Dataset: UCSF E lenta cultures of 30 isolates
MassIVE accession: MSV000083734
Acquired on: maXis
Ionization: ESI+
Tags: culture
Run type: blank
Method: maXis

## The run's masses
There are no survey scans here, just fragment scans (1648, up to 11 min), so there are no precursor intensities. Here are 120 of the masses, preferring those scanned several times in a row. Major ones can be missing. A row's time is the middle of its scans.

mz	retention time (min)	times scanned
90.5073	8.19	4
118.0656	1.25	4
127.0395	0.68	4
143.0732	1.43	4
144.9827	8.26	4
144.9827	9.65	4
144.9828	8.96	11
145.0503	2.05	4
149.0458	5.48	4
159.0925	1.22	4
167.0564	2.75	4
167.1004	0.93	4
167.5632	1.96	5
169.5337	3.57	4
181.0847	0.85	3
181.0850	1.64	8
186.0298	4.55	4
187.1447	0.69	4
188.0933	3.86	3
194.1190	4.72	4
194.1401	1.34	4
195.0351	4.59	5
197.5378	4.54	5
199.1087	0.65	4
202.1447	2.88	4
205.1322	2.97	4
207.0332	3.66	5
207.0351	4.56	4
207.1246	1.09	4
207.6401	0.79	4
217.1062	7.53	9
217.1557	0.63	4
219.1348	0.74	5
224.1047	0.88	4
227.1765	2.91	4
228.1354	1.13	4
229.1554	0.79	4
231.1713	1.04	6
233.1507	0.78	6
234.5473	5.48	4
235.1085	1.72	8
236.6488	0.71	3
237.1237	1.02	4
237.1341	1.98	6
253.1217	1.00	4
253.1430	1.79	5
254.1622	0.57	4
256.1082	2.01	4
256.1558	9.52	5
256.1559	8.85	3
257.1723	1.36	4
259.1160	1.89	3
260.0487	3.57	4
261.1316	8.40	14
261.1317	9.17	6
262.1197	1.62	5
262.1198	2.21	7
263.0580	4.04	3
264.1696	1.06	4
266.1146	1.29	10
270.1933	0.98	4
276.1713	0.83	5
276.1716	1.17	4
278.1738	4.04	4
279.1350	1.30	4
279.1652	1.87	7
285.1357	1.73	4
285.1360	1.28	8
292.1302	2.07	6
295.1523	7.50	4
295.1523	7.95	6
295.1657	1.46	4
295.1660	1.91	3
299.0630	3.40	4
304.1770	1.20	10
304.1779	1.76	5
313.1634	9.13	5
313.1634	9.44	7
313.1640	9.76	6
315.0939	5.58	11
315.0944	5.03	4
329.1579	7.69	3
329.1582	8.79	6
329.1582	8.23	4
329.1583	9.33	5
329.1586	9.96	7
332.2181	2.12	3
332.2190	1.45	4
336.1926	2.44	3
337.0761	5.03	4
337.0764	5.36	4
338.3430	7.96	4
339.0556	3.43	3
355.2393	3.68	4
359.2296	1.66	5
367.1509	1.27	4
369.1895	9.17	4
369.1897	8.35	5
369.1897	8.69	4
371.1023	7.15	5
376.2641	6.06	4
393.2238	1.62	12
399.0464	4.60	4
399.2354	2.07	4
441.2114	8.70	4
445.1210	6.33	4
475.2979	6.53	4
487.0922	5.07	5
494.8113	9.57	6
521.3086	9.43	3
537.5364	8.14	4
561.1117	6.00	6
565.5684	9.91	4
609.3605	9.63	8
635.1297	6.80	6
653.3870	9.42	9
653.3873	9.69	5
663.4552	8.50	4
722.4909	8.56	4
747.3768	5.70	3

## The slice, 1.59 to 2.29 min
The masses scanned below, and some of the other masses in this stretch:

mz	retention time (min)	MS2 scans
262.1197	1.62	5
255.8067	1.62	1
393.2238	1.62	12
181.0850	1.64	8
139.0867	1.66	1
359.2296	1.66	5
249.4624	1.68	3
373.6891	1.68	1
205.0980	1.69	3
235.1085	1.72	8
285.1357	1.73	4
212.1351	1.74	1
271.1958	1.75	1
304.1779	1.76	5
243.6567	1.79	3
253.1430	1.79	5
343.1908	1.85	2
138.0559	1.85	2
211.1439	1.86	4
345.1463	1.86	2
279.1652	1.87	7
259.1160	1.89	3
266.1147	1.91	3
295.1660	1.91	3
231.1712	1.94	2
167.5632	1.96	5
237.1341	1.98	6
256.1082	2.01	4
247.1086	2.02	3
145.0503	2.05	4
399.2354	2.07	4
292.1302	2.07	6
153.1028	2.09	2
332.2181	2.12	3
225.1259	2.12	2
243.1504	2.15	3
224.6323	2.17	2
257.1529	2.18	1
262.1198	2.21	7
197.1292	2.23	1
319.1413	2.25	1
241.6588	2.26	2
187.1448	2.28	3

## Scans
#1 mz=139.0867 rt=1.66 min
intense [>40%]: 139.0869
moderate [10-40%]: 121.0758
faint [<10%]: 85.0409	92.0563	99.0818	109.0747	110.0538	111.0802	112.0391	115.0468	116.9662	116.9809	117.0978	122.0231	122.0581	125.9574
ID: C7H11N2O+; most likely C7H10N2O as [M+H]+. No structure assigned.

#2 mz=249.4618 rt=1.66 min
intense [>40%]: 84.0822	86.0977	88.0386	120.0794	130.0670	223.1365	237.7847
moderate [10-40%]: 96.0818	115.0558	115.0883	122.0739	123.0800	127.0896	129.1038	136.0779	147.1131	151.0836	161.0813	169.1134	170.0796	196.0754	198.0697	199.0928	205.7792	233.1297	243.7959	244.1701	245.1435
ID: Unknown.

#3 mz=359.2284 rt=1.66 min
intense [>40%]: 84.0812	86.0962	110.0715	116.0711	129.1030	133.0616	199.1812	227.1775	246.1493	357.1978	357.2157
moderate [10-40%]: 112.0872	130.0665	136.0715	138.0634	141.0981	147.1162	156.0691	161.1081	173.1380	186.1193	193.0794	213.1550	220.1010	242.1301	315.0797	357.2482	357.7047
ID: C16H31N4O5+; most likely C16H30N4O5 as [M+H]+. No structure assigned. Likely class: Polypeptides. This scan alone may not settle the call.
Ranked candidates for C16H30N4O5 [M+H]+:
  Ile-Leu-Asn, CCC(C)C(N)C(=O)NC(CC(C)C)C(=O)NC(CC(N)=O)C(=O)O (0.05)
  Leu-Ile-Asn, CCC(C)C(NC(=O)C(N)CC(C)C)C(=O)NC(CC(N)=O)C(=O)O (0.04)
  Leu-Leu-Asn, CC(C)CC(N)C(=O)NC(CC(C)C)C(=O)NC(CC(N)=O)C(=O)O (0.04)
  Ile-Ile-Asn, CCC(C)C(N)C(=O)NC(C(=O)NC(CC(N)=O)C(=O)O)C(C)CC (0.03)
  other (0.84)
Peak formulas, by exact mass:
  246.1493 = C15H20NO2+
  242.1301 = C14H16N3O+
  199.1812 = C11H23N2O+
  161.1081 = C10H13N2+
  156.0691 = C10H8N2+•
  147.1162 = C11H15+
  136.0715 = C3H10N3O3+
  133.0616 = C4H9N2O3+
  129.1030 = C6H13N2O+
  116.0711 = C5H10NO2+
  112.0872 = C5H10N3+
  110.0715 = C5H8N3+
  86.0962 = C5H12N+
  84.0812 = C5H10N+

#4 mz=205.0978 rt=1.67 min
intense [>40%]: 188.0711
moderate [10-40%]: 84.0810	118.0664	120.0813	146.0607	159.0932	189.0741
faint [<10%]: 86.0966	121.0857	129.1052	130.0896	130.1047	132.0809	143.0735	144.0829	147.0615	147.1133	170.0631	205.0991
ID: C11H13N2O2+; most likely C11H12N2O2 as [M+H]+. No structure assigned. This scan alone may not settle the call.
Peak formulas, by exact mass:
  205.0991 = C11H13N2O2+ (precursor)
  188.0711 = C11H10NO2+
  146.0607 = C9H8NO+
  120.0813 = C8H10N+
  84.0810 = C5H10N+

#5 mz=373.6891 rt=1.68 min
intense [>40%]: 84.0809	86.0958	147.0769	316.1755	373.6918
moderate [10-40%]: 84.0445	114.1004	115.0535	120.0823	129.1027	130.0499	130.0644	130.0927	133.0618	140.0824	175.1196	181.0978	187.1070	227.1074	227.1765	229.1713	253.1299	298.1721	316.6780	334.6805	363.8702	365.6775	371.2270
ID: Fragments with one fitting formula: 130.0499 C5H8NO3+, 129.1027 C6H13N2O+, 86.0958 C5H12N+, 84.0809 C5H10N+, 84.0445 C4H6NO+. Possible markers: 86.0958 (leucine or isoleucine immonium), 84.0809 (lysine or pipecolate immonium), 84.0445 (glutamate or glutamine fragment).

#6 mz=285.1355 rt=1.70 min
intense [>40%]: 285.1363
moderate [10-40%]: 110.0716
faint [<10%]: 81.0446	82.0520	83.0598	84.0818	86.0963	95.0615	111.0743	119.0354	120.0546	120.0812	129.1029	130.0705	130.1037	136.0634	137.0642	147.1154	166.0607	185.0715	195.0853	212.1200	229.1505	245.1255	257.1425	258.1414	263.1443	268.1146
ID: Tentatively CYCLO(-HIS-PHE), O=C1NC(Cc2cnc[nH]2)C(=O)NC1Cc1ccccc1 or a related isomer (C15H16N4O2, [M+H]+).
Peak formulas, by exact mass:
  285.1363 = C15H17N4O2+ (precursor)
  166.0607 = C7H8N3O2+
  136.0634 = C7H8N2O+•
  120.0812 = C8H10N+
  110.0716 = C5H8N3+
  95.0615 = C5H7N2+
  86.0963 = C5H12N+
  84.0818 = C5H10N+
  83.0598 = C4H7N2+
  81.0446 = C4H5N2+

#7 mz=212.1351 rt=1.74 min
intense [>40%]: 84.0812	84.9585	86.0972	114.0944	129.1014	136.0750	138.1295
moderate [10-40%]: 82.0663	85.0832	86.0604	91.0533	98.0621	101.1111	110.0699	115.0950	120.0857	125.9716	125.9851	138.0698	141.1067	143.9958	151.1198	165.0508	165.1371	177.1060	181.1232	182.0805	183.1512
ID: No confident match or formula.

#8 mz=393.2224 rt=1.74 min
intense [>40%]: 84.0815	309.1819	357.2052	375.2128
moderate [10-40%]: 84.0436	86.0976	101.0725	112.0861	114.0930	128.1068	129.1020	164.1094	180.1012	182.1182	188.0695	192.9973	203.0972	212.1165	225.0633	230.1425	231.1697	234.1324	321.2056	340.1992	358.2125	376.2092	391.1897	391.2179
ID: Tentative composition C17H33N2O8+. This scan alone may not settle the call.
Peak formulas, by exact mass:
  375.2128 = C17H31N2O7+
  358.2125 = C17H30N2O6+•
  309.1819 = C16H25N2O4+
  231.1697 = C11H23N2O3+
  230.1425 = C14H18N2O+•
  212.1165 = C10H16N2O3+•
  192.9973 = C5H5O8+
  182.1182 = C10H16NO2+
  180.1012 = C10H14NO2+
  129.1020 = C6H13N2O+
  128.1068 = C7H14NO+
  86.0976 = C5H12N+
  84.0815 = C5H10N+
  84.0436 = C4H6NO+

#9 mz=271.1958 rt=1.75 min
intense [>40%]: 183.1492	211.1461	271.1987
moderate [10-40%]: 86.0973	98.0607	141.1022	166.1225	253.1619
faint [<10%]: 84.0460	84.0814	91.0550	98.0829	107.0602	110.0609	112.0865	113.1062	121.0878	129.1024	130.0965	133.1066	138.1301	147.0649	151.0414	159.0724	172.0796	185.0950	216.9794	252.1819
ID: Fragments with one fitting formula: 112.0865 C5H10N3+, 86.0973 C5H12N+, 84.0814 C5H10N+. Possible markers: 86.0973 (leucine or isoleucine immonium).

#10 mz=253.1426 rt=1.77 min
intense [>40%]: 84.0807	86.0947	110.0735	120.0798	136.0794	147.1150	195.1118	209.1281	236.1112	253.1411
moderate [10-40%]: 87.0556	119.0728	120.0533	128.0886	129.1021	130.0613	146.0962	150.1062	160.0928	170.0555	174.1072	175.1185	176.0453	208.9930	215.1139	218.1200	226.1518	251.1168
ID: Fragments with one fitting formula: 146.0962 C10H12N+, 87.0556 C3H7N2O+, 84.0807 C5H10N+. Possible markers: 84.0807 (lysine or pipecolate immonium).

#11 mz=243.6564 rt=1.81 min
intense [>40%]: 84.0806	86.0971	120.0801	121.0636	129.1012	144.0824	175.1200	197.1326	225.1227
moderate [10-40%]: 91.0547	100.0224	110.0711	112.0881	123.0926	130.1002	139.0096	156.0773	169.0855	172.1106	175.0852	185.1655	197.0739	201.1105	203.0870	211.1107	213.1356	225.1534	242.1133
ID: Unknown.

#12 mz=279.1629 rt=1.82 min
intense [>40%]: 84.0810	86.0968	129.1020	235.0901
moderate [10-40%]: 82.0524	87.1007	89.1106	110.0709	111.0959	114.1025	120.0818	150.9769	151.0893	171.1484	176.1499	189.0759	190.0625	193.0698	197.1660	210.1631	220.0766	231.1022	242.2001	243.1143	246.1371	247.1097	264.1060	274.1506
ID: Fragments with one fitting formula: 120.0818 C8H10N+, 114.1025 C5H12N3+, 110.0709 C5H8N3+, 86.0968 C5H12N+, 84.0810 C5H10N+. Possible markers: 120.0818 (phenylalanine immonium), 110.0709 (histidine immonium), 86.0968 (leucine or isoleucine immonium).

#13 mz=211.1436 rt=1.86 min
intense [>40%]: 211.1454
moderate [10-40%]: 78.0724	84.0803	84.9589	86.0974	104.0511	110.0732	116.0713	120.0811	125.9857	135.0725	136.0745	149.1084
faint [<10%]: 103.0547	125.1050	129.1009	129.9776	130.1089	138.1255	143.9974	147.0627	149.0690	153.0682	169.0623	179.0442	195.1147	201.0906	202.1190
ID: Tentative composition C11H19N2O2+. This scan alone may not settle the call.

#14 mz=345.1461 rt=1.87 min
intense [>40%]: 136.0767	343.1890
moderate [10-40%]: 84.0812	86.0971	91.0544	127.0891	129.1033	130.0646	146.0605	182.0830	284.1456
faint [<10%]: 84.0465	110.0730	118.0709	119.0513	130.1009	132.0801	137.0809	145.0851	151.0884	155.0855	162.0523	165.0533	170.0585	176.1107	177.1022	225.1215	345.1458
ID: Likely Tyr-Tyr, NC(Cc1ccc(O)cc1)C(=O)NC(Cc1ccc(O)cc1)C(=O)O or a close isomer (C18H20N2O5, [M+H]+).
Ranked candidates for C18H20N2O5 [M+H]+:
  Tyr-Tyr, NC(Cc1ccc(O)cc1)C(=O)NC(Cc1ccc(O)cc1)C(=O)O (0.39)
  other (0.61)
Peak formulas, by exact mass:
  345.1458 = C18H21N2O5+ (precursor)
  177.1022 = C10H13N2O+
  155.0855 = C12H11+
  146.0605 = C9H8NO+
  136.0767 = C8H10NO+
  132.0801 = C9H10N+
  130.0646 = C9H8N+
  129.1033 = C6H13N2O+
  91.0544 = C7H7+
  86.0971 = C5H12N+
  84.0812 = C5H10N+

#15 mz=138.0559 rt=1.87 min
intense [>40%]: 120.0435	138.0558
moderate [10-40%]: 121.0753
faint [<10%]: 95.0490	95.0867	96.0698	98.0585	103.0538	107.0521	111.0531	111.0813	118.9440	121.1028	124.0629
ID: Ion formula C7H8NO2+; adduct and structure open. This scan alone may not settle the call.

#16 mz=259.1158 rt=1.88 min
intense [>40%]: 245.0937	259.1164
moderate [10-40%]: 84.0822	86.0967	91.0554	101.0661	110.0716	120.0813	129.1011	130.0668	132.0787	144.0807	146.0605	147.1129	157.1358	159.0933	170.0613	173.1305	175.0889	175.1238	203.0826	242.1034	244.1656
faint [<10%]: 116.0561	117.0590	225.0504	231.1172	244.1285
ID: Fragments with one fitting formula: 147.1129 C6H15N2O2+, 120.0813 C8H10N+, 91.0554 C7H7+, 86.0967 C5H12N+. Possible markers: 120.0813 (phenylalanine immonium), 91.0554 (benzyl or tropylium), 86.0967 (leucine or isoleucine immonium).

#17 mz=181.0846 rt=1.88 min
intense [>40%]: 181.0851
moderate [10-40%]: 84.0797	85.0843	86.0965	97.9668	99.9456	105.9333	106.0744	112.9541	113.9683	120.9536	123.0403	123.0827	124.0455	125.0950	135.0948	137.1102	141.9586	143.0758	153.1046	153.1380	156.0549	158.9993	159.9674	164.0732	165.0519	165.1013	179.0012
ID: Reads as inorganic or metal-containing ion. This scan alone may not settle the call.

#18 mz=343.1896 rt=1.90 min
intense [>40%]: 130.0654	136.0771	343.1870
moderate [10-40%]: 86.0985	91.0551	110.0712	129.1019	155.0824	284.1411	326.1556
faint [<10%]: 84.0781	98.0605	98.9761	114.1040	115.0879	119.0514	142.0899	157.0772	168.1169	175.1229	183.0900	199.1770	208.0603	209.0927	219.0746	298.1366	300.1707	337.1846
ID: Tentative composition C17H23N6O2+. The call may need more than this one scan.
Ranked candidates for C17H22N6O2 [M+H]+:
  NC(N)=NCCCC1NC(=O)C(Cc2c[nH]c3ccccc23)NC1=O (0.22)
  other (0.78)
Peak formulas, by exact mass:
  343.1870 = C17H23N6O2+ (precursor)
  284.1411 = C16H18N3O2+
  219.0746 = C9H9N5O2+•
  175.1229 = C11H15N2+
  157.0772 = C10H9N2+
  155.0824 = C7H11N2O2+
  130.0654 = C9H8N+
  129.1019 = C6H13N2O+
  110.0712 = C5H8N3+
  98.0605 = C5H8NO+
  91.0551 = C7H7+

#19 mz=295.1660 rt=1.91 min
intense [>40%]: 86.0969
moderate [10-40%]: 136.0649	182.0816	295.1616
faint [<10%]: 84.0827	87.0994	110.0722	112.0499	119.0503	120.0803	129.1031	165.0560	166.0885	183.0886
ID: Likely H-Leu-Tyr-OH, CC(C)CC(N)C(=O)NC(Cc1ccc(O)cc1)C(=O)O or a close isomer (C15H22N2O4, [M+H]+).
Ranked candidates for C15H22N2O4 [M+H]+:
  H-Leu-Tyr-OH, CC(C)CC(N)C(=O)NC(Cc1ccc(O)cc1)C(=O)O (0.24)
  Ile-Tyr, CCC(C)C(N)C(=O)NC(Cc1ccc(O)cc1)C(=O)O (0.13)
  other (0.63)
Peak formulas, by exact mass:
  182.0816 = C9H12NO3+
  129.1031 = C6H13N2O+
  120.0803 = C8H10N+
  86.0969 = C5H12N+

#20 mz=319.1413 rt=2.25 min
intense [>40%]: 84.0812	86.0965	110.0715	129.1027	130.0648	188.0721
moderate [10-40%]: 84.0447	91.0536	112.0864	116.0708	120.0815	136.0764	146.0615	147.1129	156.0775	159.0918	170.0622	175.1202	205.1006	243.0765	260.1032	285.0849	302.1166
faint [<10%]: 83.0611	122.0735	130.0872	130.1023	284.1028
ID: Tentatively Asn-Trp, NC(=O)CC(N)C(=O)NC(Cc1c[nH]c2ccccc12)C(=O)O or a related isomer (C15H18N4O4, [M+H]+).
Ranked candidates for C15H18N4O4 [M+H]+:
  Asn-Trp, NC(=O)CC(N)C(=O)NC(Cc1c[nH]c2ccccc12)C(=O)O (0.29)
  NCC(=O)NCC(=O)NC(Cc1c[nH]c2ccccc12)C(=O)O (0.03)
  other (0.68)
Peak formulas, by exact mass:
  284.1028 = C15H14N3O3+
  260.1032 = C13H14N3O3+
  243.0765 = C13H11N2O3+
  188.0721 = C11H10NO2+
  159.0918 = C10H11N2+
  156.0775 = C6H10N3O2+
  136.0764 = C8H10NO+
  130.0872 = C6H12NO2+
  130.0648 = C9H8N+
  129.1027 = C6H13N2O+
  120.0815 = C8H10N+
  116.0708 = C5H10NO2+
  112.0864 = C5H10N3+
  110.0715 = C5H8N3+
  91.0536 = C7H7+
  86.0965 = C5H12N+
  84.0812 = C5H10N+
  84.0447 = C4H6NO+
  83.0611 = C4H7N2+

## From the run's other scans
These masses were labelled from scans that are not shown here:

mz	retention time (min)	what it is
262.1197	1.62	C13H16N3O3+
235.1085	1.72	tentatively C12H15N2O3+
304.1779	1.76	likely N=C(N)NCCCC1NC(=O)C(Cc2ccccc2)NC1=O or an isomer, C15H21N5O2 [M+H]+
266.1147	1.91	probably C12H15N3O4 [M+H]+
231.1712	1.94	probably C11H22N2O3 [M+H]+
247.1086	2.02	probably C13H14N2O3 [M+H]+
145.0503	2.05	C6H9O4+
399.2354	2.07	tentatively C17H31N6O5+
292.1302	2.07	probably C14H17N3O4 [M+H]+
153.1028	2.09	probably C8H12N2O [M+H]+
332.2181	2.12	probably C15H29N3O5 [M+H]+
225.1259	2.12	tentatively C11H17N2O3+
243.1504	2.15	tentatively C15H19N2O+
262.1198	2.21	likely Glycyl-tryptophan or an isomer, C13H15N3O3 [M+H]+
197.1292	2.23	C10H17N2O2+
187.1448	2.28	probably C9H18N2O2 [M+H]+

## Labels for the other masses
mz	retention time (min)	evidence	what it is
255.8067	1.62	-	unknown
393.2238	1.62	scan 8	tentatively C17H33N2O8+
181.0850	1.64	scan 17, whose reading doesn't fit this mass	unknown
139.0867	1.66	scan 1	probably C7H10N2O [M+H]+
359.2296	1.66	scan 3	probably C16H30N4O5 [M+H]+
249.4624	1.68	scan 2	unknown
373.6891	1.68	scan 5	unknown
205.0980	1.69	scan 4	probably C11H12N2O2 [M+H]+
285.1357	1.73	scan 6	tentatively CYCLO(-HIS-PHE) or an isomer, C15H16N4O2 [M+H]+
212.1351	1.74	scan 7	unknown
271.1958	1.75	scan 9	unknown
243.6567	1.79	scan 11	unknown
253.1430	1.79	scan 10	unknown
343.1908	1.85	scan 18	tentatively C17H23N6O2+
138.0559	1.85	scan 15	probably C7H8NO2+
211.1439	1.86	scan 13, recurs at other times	tentatively C11H19N2O2+ (perhaps background, or a peak's tail)
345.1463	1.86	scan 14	likely Tyr-Tyr or an isomer, C18H20N2O5 [M+H]+
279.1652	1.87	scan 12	unknown
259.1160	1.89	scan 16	unknown
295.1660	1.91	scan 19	likely H-Leu-Tyr-OH or an isomer, C15H22N2O4 [M+H]+
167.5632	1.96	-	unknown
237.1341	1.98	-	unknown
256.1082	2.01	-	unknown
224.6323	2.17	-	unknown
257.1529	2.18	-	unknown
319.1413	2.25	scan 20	tentatively Asn-Trp or an isomer, C15H18N4O4 [M+H]+
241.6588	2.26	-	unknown